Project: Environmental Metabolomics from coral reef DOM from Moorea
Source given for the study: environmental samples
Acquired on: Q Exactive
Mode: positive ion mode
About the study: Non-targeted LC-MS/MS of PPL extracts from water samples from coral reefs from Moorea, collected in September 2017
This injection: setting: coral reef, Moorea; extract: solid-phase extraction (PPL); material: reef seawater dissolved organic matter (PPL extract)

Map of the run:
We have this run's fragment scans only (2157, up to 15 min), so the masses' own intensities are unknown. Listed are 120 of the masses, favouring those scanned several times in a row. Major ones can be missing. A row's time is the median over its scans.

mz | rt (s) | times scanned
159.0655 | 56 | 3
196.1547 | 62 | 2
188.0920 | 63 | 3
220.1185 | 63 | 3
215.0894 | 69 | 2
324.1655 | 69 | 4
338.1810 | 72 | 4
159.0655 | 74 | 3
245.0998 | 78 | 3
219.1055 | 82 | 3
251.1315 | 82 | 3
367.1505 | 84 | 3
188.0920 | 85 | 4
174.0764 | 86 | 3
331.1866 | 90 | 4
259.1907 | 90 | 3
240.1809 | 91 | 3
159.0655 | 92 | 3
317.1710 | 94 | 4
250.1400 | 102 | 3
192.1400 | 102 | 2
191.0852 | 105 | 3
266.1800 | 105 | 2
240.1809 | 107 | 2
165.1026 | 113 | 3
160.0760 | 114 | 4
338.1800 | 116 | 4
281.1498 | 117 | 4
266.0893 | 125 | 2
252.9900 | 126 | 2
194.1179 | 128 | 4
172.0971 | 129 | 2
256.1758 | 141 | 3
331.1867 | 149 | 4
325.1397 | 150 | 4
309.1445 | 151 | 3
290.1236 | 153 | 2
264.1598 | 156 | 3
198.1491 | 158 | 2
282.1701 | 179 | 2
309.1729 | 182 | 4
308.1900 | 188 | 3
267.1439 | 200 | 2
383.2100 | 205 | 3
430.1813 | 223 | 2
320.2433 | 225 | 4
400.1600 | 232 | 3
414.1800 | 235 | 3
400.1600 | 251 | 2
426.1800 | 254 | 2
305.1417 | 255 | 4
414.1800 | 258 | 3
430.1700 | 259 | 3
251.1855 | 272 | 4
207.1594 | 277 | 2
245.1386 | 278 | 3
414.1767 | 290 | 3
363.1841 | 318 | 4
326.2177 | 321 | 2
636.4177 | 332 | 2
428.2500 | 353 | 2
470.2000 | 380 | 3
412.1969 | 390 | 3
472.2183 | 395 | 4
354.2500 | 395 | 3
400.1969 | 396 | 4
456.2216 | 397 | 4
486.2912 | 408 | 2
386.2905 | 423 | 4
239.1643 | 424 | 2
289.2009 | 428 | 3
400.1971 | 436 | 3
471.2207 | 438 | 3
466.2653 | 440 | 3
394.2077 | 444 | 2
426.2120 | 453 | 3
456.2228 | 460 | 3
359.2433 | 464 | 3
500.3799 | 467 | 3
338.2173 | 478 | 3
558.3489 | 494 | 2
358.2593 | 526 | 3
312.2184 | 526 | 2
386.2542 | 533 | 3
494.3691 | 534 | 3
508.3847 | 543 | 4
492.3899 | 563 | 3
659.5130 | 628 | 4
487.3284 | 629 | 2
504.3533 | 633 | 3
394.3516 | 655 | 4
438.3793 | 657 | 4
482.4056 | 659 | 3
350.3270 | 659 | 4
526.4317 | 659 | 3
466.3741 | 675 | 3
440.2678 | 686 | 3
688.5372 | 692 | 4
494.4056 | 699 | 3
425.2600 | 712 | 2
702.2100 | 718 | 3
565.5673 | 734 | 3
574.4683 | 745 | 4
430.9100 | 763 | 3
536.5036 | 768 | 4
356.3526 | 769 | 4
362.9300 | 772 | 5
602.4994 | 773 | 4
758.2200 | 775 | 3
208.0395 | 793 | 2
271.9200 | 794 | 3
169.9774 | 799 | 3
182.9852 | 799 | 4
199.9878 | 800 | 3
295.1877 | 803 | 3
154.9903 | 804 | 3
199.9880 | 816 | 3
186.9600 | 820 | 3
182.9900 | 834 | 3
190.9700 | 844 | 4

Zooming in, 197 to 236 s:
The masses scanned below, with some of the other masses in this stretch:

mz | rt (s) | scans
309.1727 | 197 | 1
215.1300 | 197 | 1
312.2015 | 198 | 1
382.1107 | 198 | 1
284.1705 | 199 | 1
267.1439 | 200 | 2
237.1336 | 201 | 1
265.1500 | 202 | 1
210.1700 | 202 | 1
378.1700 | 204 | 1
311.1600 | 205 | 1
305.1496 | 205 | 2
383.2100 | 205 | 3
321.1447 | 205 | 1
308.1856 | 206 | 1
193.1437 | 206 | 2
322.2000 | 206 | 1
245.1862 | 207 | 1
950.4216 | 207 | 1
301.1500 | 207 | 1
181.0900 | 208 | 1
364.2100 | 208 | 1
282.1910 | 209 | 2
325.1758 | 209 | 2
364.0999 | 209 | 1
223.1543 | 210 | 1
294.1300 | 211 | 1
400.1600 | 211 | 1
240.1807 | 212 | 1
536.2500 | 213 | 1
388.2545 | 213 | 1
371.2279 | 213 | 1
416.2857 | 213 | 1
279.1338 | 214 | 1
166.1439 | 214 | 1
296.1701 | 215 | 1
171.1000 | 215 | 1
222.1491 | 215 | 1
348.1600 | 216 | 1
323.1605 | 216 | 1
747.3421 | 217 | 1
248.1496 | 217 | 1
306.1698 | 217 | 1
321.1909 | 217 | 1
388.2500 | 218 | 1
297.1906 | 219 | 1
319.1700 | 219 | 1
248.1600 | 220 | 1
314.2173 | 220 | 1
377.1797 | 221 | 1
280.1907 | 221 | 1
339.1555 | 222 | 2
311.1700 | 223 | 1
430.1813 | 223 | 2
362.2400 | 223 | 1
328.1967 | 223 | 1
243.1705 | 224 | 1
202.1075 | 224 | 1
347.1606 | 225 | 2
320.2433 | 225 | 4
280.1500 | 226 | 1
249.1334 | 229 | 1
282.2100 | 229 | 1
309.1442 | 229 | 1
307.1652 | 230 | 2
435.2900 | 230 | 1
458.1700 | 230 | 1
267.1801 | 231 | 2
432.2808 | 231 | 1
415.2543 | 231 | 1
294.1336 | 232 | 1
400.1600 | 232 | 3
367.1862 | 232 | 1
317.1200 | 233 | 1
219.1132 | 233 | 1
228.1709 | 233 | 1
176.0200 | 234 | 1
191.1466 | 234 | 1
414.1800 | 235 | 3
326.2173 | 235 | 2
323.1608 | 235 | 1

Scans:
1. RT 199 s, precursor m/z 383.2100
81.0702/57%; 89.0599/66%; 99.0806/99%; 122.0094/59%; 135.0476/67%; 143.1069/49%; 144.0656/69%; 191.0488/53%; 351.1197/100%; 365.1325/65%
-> By mass alone: 144.0656 C6H10NO3+, 143.1069 C8H15O2+, 99.0806 C6H11O+, 89.0599 C4H9O2+, 81.0702 C6H9+. Commonly read as 89.0599 (polyethylene glycol unit), though other structures fit.

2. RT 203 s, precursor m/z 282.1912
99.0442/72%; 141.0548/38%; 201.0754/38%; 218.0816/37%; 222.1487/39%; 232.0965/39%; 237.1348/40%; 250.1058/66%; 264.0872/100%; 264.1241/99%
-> Tentative composition C12H28NO6+. This scan alone may not settle the call.

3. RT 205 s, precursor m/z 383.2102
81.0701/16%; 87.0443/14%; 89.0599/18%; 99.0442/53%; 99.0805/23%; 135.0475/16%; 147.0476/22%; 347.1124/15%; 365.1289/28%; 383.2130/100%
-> By mass alone: 99.0805 C6H11O+, 99.0442 C5H7O2+, 89.0599 C4H9O2+, 87.0443 C4H7O2+, 81.0701 C6H9+. Commonly read as 89.0599 (polyethylene glycol unit), though other structures fit.

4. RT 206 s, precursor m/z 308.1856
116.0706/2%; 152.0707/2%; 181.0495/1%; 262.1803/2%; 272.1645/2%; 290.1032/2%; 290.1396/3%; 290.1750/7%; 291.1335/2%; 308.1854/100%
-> Ion formula C17H26NO4+; adduct and structure open. This scan alone may not settle the call.
Peak formulas, by exact mass: 116.0706 C5H10NO2+; 152.0707 C8H10NO2+; 181.0495 C9H9O4+; 262.1803 C16H24NO2+ loss of CH2O2; 272.1645 C17H22NO2+ loss of 2 H2O; 290.1750 C17H24NO3+ loss of H2O; 308.1854 precursor

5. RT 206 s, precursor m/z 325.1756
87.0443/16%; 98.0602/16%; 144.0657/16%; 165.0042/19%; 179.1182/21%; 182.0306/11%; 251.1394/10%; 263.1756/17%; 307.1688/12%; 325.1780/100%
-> Tentative composition C16H25N2O5+. This scan alone may not settle the call.
Peak formulas, by exact mass: 87.0443 C4H7O2+; 98.0602 C5H8NO+; 144.0657 C6H10NO3+; 179.1182 C10H15N2O+; 251.1394 C13H19N2O3+ loss of C3H6O2; 263.1756 C15H23N2O2+ loss of CH2O3; 325.1780 precursor

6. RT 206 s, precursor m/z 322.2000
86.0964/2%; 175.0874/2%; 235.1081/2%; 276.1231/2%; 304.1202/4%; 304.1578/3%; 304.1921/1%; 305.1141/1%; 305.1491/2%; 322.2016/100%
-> By mass alone: 86.0964 C5H12N+. Commonly read as 86.0964 (leucine or isoleucine immonium), though other structures fit.

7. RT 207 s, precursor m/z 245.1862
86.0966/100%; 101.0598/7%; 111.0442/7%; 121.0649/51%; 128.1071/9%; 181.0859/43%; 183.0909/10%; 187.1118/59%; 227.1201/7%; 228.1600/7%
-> C12H25N2O3+; most likely C12H24N2O3 as [M+H]+. No structure assigned.
Peak formulas, by exact mass: 86.0966 C5H12N+; 101.0598 C5H9O2+; 111.0442 C6H7O2+; 121.0649 C8H9O+; 128.1071 C7H14NO+; 228.1600 C12H22NO3+ loss of NH3

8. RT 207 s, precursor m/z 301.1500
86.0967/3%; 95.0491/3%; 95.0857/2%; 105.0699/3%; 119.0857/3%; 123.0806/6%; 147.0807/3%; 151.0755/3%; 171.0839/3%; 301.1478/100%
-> By mass alone: 95.0857 C7H11+, 95.0491 C6H7O+, 86.0967 C5H12N+. Commonly read as 86.0967 (leucine or isoleucine immonium), though other structures fit.

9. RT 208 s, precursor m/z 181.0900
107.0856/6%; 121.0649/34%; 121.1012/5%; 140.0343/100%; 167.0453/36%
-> Not annotated.

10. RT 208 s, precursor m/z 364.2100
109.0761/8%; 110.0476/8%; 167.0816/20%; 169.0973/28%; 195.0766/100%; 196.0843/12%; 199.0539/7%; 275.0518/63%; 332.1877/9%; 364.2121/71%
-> By mass alone: 169.0973 C8H13N2O2+, 109.0761 C6H9N2+.

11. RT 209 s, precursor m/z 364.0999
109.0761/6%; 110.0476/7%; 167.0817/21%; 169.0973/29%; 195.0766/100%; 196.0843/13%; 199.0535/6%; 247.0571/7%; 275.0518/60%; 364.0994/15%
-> By mass alone: 169.0973 C8H13N2O2+, 167.0817 C8H11N2O2+, 109.0761 C6H9N2+. Tentative formulas, best first: C13H22N3O5S2+, score 0.33.

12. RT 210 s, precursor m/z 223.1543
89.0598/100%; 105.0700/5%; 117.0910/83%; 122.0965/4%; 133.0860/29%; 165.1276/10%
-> [M+H]+ of C10H22O5; best candidate, uncertain: 3,6,9,12-Tetraoxatetradecan-1-ol, CCOCCOCCOCCOCCO.
Candidates for C10H22O5 [M+H]+, with the chance of each: 3,6,9,12-Tetraoxatetradecan-1-ol, CCOCCOCCOCCOCCO (56%); not listed (44%)
Peak formulas, by exact mass: 89.0598 C4H9O2+; 105.0700 C8H9+; 117.0910 C6H13O2+; 133.0860 C6H13O3+ loss of C4H10O2

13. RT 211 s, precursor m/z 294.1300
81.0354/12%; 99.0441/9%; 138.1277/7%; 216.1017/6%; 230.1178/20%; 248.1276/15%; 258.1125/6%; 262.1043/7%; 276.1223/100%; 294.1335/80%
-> By mass alone: 138.1277 C9H16N+, 99.0441 C5H7O2+.

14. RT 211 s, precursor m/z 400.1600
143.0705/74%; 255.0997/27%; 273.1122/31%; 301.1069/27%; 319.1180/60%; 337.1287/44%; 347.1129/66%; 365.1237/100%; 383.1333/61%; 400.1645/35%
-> C18H26NO9+; most likely C18H22O9 as [M+NH4]+. No structure assigned.
Peak formulas, by exact mass: 143.0705 C7H11O3+; 273.1122 C16H17O4+; 301.1069 C17H17O5+; 319.1180 C17H19O6+; 337.1287 C17H21O7+ loss of CH5NO2; 347.1129 C18H19O7+ loss of 2 H2O + NH3; 365.1237 C18H21O8+ loss of H2O + NH3; 383.1333 C18H23O9+ loss of NH3; 400.1645 precursor

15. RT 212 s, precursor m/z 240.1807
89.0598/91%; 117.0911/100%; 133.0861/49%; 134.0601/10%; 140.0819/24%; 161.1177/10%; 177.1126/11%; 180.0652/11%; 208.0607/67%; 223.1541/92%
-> Appears at about the same time as scan 12, and together they fit one molecule, C10H22O5, as [M+H]+ there and [M+NH4]+ here. [M+NH4]+ of C10H22O5; best candidate, uncertain: 3,6,9,12-Tetraoxatetradecan-1-ol, CCOCCOCCOCCOCCO. Likely class: Organooxygen compounds.
Candidates for C10H22O5 [M+NH4]+, with the chance of each: 3,6,9,12-Tetraoxatetradecan-1-ol, CCOCCOCCOCCOCCO (66%); not listed (34%)
Peak formulas, by exact mass: 89.0598 C4H9O2+; 117.0911 C6H13O2+; 161.1177 C8H17O3+; 177.1126 C8H17O4+; 223.1541 C10H23O5+ loss of NH3

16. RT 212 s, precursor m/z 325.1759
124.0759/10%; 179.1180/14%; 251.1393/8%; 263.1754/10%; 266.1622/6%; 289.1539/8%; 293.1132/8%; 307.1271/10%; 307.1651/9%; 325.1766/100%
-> Ion formula C16H25N2O5+; adduct and structure open.
Peak formulas, by exact mass: 124.0759 C7H10NO+; 179.1180 C10H15N2O+; 251.1393 C13H19N2O3+ loss of C3H6O2; 263.1754 C15H23N2O2+ loss of CH2O3; 266.1622 C14H22N2O3+•; 289.1539 C16H21N2O3+ loss of 2 H2O; 307.1651 C16H23N2O4+ loss of H2O; 325.1766 precursor

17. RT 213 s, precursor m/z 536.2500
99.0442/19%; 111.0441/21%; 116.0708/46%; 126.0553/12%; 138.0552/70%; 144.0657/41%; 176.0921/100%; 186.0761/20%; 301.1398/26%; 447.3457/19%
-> By mass alone: 144.0657 C6H10NO3+, 138.0552 C7H8NO2+, 126.0553 C6H8NO2+, 116.0708 C5H10NO2+, 111.0441 C6H7O2+, 99.0442 C5H7O2+.

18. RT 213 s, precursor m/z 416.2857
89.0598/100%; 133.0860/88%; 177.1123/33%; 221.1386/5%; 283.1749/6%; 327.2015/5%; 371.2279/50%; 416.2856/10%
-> C18H42NO9+; most likely C18H38O9 as [M+NH4]+. No structure assigned.
Candidates for C18H38O9 [M+NH4]+, with the chance of each: 3,6,9,12,15,18,21,24-octaoxahexacosan-1-ol, CCOCCOCCOCCOCCOCCOCCOCCOCCO (41%); not listed (59%)
Peak formulas, by exact mass: 89.0598 C4H9O2+; 133.0860 C6H13O3+; 177.1123 C8H17O4+; 221.1386 C10H21O5+; 283.1749 C12H27O7+; 327.2015 C14H31O8+ loss of C4H11NO; 371.2279 C16H35O9+ loss of C2H7N; 416.2856 precursor

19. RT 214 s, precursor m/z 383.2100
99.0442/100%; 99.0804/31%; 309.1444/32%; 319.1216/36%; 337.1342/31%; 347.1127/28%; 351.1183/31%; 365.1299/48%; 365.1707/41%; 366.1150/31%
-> By mass alone: 99.0804 C6H11O+, 99.0442 C5H7O2+.

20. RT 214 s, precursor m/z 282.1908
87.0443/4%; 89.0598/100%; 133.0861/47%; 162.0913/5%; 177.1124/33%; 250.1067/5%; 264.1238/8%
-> Likely 18-Crown-6, C1COCCOCCOCCOCCOCCO1 (C12H24O6, [M+NH4]+).
Candidates for C12H24O6 [M+NH4]+, with the chance of each: 18-Crown-6, C1COCCOCCOCCOCCOCCO1 (78%); not listed (22%)
Peak formulas, by exact mass: 87.0443 C4H7O2+; 89.0598 C4H9O2+; 133.0861 C6H13O3+; 177.1124 C8H17O4+

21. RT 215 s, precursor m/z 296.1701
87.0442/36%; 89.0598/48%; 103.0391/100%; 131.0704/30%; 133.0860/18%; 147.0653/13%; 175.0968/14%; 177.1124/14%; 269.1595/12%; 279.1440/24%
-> [M+NH4]+ of C12H22O7; best candidate, uncertain: 1,4,7,10,13,16-hexaoxacyclooctadecan-2-one, O=C1COCCOCCOCCOCCOCCO1.
Candidates for C12H22O7 [M+NH4]+, with the chance of each: 1,4,7,10,13,16-hexaoxacyclooctadecan-2-one, O=C1COCCOCCOCCOCCOCCO1 (66%); not listed (34%)
Peak formulas, by exact mass: 87.0442 C4H7O2+; 89.0598 C4H9O2+; 103.0391 C4H7O3+; 131.0704 C6H11O3+; 133.0860 C6H13O3+; 147.0653 C6H11O4+; 175.0968 C8H15O4+; 177.1124 C8H17O4+; 269.1595 C11H25O7+ loss of HCN; 279.1440 C12H23O7+ loss of NH3

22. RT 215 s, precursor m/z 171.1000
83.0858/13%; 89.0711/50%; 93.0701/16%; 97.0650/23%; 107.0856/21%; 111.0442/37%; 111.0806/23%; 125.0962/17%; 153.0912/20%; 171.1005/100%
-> Tentative composition C7H16NaO3+. Another ion of the same compound would help confirm this.

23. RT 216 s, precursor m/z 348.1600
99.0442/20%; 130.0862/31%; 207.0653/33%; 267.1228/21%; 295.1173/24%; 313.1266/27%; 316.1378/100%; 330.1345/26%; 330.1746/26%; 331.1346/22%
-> Neutral losses: NH3 to 331.1346. By mass alone: 130.0862 C6H12NO2+, 99.0442 C5H7O2+.

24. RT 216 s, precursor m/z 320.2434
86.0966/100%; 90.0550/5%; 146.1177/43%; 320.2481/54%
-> By mass alone: 146.1177 C7H16NO2+, 90.0550 C3H8NO2+, 86.0966 C5H12N+. Commonly read as 86.0966 (leucine or isoleucine immonium), though other structures fit. Tentative formulas, best first: C16H34NO5+, score 0.89.

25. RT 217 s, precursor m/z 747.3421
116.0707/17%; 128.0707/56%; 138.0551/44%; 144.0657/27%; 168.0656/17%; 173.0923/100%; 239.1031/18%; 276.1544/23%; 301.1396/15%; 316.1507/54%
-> By mass alone: 173.0923 C7H13N2O3+, 168.0656 C8H10NO3+, 144.0657 C6H10NO3+, 138.0551 C7H8NO2+, 128.0707 C6H10NO2+, 116.0707 C5H10NO2+.

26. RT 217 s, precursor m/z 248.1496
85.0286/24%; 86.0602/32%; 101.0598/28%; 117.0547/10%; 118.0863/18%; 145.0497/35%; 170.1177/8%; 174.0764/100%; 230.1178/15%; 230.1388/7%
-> C11H22NO5+; most likely C11H21NO5 as [M+H]+. No structure assigned. This scan alone may not settle the call.
Peak formulas, by exact mass: 85.0286 C4H5O2+; 86.0602 C4H8NO+; 101.0598 C5H9O2+; 117.0547 C5H9O3+; 118.0863 C5H12NO2+; 145.0497 C6H9O4+; 170.1177 C9H16NO2+ loss of C2H6O3; 174.0764 C7H12NO4+ loss of C4H10O; 230.1388 C11H20NO4+ loss of H2O

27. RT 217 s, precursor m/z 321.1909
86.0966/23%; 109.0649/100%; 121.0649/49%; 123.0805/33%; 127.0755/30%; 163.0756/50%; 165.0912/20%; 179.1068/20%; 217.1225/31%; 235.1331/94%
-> By mass alone: 127.0755 C7H11O2+, 121.0649 C8H9O+, 109.0649 C7H9O+, 86.0966 C5H12N+. Commonly read as 86.0966 (leucine or isoleucine immonium), though other structures fit.

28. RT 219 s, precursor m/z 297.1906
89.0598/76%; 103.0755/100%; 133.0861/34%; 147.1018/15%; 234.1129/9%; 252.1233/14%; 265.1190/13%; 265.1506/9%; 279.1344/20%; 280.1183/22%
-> By mass alone: 147.1018 C7H15O3+, 133.0861 C6H13O3+, 103.0755 C5H11O2+, 89.0598 C4H9O2+. Commonly read as 133.0861 (polyethylene glycol unit), 89.0598 (polyethylene glycol unit), though other structures fit. Tentative formulas, best first: C13H29O7+, score 0.23.

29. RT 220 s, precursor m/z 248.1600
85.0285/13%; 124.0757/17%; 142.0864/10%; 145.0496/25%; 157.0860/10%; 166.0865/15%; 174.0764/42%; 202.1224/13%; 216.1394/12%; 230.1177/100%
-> By mass alone: 174.0764 C7H12NO4+, 157.0860 C8H13O3+, 142.0864 C7H12NO2+, 85.0285 C4H5O2+.

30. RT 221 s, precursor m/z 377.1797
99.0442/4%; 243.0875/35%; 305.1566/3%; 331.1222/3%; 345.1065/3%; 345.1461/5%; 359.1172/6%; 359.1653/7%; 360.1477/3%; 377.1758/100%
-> By mass alone: 99.0442 C5H7O2+.

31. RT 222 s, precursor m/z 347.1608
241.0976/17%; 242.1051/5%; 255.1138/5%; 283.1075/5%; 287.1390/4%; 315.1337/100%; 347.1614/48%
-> Tentatively COc1cc(-c2nc3c(n2O)C(=O)CC(C)(C)C3)cc(OC)c1OC or a related isomer (C18H22N2O5, [M+H]+).
Peak formulas, by exact mass: 241.0976 C14H13N2O2+; 255.1138 C15H15N2O2+ loss of C3H8O3; 283.1075 C16H15N2O3+; 287.1390 C16H19N2O3+ loss of C2H4O2; 315.1337 C17H19N2O4+ loss of CH4O; 347.1614 precursor

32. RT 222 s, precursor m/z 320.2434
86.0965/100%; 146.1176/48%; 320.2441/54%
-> Tentative composition C16H34NO5+.
Peak formulas, by exact mass: 86.0965 C5H12N+; 146.1176 C7H16NO2+; 320.2441 precursor

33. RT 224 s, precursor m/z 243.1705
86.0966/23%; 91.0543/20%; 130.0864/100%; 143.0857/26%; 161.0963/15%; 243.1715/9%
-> C12H23N2O3+; most likely C12H22N2O3 as [M+H]+. No structure assigned. Likely class: Carboxylic acids and derivatives.
Peak formulas, by exact mass: 86.0966 C5H12N+; 91.0543 C7H7+; 130.0864 C6H12NO2+; 143.0857 C11H11+; 161.0963 C11H13O+; 243.1715 precursor

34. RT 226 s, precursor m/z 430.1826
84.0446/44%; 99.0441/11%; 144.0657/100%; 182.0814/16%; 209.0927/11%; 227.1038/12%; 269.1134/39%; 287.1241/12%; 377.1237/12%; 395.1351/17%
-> Tentative composition C18H28N3O9+.
Peak formulas, by exact mass: 84.0446 C4H6NO+; 99.0441 C5H7O2+; 144.0657 C6H10NO3+; 182.0814 C9H12NO3+; 209.0927 C10H13N2O3+; 227.1038 C10H15N2O4+; 269.1134 C12H17N2O5+; 287.1241 C12H19N2O6+

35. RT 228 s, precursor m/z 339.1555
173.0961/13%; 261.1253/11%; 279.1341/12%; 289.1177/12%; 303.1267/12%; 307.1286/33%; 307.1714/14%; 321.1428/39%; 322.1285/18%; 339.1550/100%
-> Ion formula C16H23N2O6+; adduct and structure open. Another ion of the same compound would help confirm this.
Peak formulas, by exact mass: 173.0961 C12H13O+; 279.1341 C14H19N2O4+ loss of C2H4O2; 289.1177 C15H17N2O4+; 307.1286 C15H19N2O5+ loss of CH4O; 322.1285 C16H20NO6+ loss of NH3; 339.1550 precursor

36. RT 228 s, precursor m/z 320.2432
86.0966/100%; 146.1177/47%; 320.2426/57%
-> Tentative composition C16H34NO5+.
Peak formulas, by exact mass: 86.0966 C5H12N+; 146.1177 C7H16NO2+; 320.2426 precursor

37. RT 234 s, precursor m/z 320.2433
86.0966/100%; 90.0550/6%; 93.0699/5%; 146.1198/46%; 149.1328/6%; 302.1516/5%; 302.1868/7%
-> C16H34NO5+; most likely C16H33NO5 as [M+H]+. No structure assigned. This scan alone may not settle the call.
Peak formulas, by exact mass: 86.0966 C5H12N+; 90.0550 C3H8NO2+; 93.0699 C7H9+; 149.1328 C11H17+

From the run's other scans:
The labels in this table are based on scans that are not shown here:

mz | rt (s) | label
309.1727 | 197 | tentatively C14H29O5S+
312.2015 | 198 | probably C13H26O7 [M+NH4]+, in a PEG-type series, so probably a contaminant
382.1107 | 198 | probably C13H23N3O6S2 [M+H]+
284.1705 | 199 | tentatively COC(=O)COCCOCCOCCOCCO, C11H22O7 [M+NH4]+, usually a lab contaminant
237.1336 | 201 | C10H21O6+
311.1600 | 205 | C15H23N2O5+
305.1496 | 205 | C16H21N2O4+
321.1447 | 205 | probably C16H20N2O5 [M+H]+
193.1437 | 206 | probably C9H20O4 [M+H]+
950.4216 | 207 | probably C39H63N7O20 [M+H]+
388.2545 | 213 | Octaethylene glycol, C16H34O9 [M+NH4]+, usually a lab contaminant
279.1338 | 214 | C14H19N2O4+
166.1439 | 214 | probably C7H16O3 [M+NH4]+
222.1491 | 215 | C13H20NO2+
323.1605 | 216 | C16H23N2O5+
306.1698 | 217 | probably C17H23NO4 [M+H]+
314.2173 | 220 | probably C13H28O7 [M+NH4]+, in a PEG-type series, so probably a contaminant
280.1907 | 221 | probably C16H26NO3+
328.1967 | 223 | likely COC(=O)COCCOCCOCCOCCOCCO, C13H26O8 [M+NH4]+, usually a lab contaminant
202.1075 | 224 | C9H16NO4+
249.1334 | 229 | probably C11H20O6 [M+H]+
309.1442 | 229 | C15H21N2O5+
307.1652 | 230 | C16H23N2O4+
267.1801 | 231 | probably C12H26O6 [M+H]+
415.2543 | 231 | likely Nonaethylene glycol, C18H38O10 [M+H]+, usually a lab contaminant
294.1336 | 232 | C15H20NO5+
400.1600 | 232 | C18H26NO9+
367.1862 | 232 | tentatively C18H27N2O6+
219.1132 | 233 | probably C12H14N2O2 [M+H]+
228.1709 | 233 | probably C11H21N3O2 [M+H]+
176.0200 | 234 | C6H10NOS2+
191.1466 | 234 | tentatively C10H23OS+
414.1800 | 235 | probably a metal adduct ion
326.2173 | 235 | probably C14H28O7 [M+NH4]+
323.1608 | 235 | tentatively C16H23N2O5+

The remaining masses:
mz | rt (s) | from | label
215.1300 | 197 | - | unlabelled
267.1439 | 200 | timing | probably [M+H]+ of the molecule that gives 284.1705 (tentatively COC(=O)COCCOCCOCCOCCO), usually a lab contaminant
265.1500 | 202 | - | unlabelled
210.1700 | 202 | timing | probably [M+NH4]+ of the molecule that gives 193.1437 (C9H20O4)
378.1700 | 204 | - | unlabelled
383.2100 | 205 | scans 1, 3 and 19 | unlabelled
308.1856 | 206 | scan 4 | probably C17H26NO4+
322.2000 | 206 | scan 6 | unlabelled
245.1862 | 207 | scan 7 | probably C12H24N2O3 [M+H]+
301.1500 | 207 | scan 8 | unlabelled
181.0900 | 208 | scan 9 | unlabelled
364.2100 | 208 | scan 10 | unlabelled
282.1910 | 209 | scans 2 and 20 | likely 18-Crown-6, C12H24O6 [M+NH4]+, usually a lab contaminant
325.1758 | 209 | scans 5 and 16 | tentatively C16H25N2O5+
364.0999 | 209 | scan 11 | unlabelled
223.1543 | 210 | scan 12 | tentatively 3,6,9,12-Tetraoxatetradecan-1-ol, C10H22O5 [M+H]+, usually a lab contaminant
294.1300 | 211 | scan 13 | unlabelled
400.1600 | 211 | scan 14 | probably C18H22O9 [M+NH4]+
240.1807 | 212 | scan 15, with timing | probably [M+NH4]+ of the molecule that gives 223.1543 (tentatively 3,6,9,12-Tetraoxatetradecan-1-ol), usually a lab contaminant
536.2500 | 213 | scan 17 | unlabelled
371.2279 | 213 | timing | probably [M+H]+ of the molecule that gives 388.2545 (Octaethylene glycol), usually a lab contaminant
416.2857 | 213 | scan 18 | probably C18H38O9 [M+NH4]+, in a PEG-type series, so probably a contaminant
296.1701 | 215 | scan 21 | tentatively 1,4,7,10,13,16-hexaoxacyclooctadecan-2-one, C12H22O7 [M+NH4]+, usually a lab contaminant
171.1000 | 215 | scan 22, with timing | probably [M+Na]+ of the molecule that gives 166.1439 (C7H16O3)
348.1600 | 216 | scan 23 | unlabelled
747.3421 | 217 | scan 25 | unlabelled
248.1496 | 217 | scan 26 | probably C11H21NO5 [M+H]+
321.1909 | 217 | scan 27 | unlabelled
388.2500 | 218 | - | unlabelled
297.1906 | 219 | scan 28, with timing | probably [M+H]+ of the molecule that gives 314.2173 (C13H28O7), in a PEG-type series, so probably a contaminant
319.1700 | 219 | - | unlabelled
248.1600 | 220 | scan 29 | unlabelled
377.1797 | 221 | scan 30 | unlabelled
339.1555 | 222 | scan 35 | probably C16H23N2O6+
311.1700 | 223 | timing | probably [M+H]+ of the molecule that gives 328.1967 (likely COC(=O)COCCOCCOCCOCCOCCO), usually a lab contaminant
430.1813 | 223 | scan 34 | tentatively C18H28N3O9+
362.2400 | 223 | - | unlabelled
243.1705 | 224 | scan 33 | probably C12H22N2O3 [M+H]+
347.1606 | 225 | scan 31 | tentatively COc1cc(-c2nc3c(n2O)C(=O)CC(C)(C)C3)cc(OC)c1OC or an isomer, C18H22N2O5 [M+H]+
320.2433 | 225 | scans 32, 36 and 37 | probably C16H33NO5 [M+H]+
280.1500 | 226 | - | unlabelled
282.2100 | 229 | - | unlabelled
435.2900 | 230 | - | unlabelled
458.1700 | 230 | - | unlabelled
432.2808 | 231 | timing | probably [M+NH4]+ of the molecule that gives 415.2543 (likely Nonaethylene glycol), usually a lab contaminant
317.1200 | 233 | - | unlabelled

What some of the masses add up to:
- At 199 s, 2 masses probably come from one molecule, tentatively COC(=O)COCCOCCOCCOCCO (C11H22O7), usually a lab contaminant: 284.1705 [M+NH4]+ and 267.1439 [M+H]+.
- At 206 s, 2 masses probably come from one molecule, C9H20O4: 193.1437 [M+H]+ and 210.1700 [M+NH4]+.
- At 210 s, 2 masses probably come from one molecule, tentatively 3,6,9,12-Tetraoxatetradecan-1-ol (C10H22O5), usually a lab contaminant: 223.1543 [M+H]+ and 240.1807 [M+NH4]+.
- At 213 s, 2 masses probably come from one molecule, Octaethylene glycol (C16H34O9), usually a lab contaminant: 388.2545 [M+NH4]+ and 371.2279 [M+H]+.
- At 214 s, 2 masses probably come from one molecule, C7H16O3: 166.1439 [M+NH4]+ and 171.1000 [M+Na]+.
- At 220 s, 2 masses probably come from one molecule, C13H28O7, in a PEG-type series, so probably a contaminant: 314.2173 [M+NH4]+ and 297.1906 [M+H]+.
- At 223 s, 2 masses probably come from one molecule, likely COC(=O)COCCOCCOCCOCCOCCO (C13H26O8), usually a lab contaminant: 328.1967 [M+NH4]+ and 311.1700 [M+H]+.
- At 231 s, 2 masses probably come from one molecule, likely Nonaethylene glycol (C18H38O10), usually a lab contaminant: 415.2543 [M+H]+ and 432.2808 [M+NH4]+.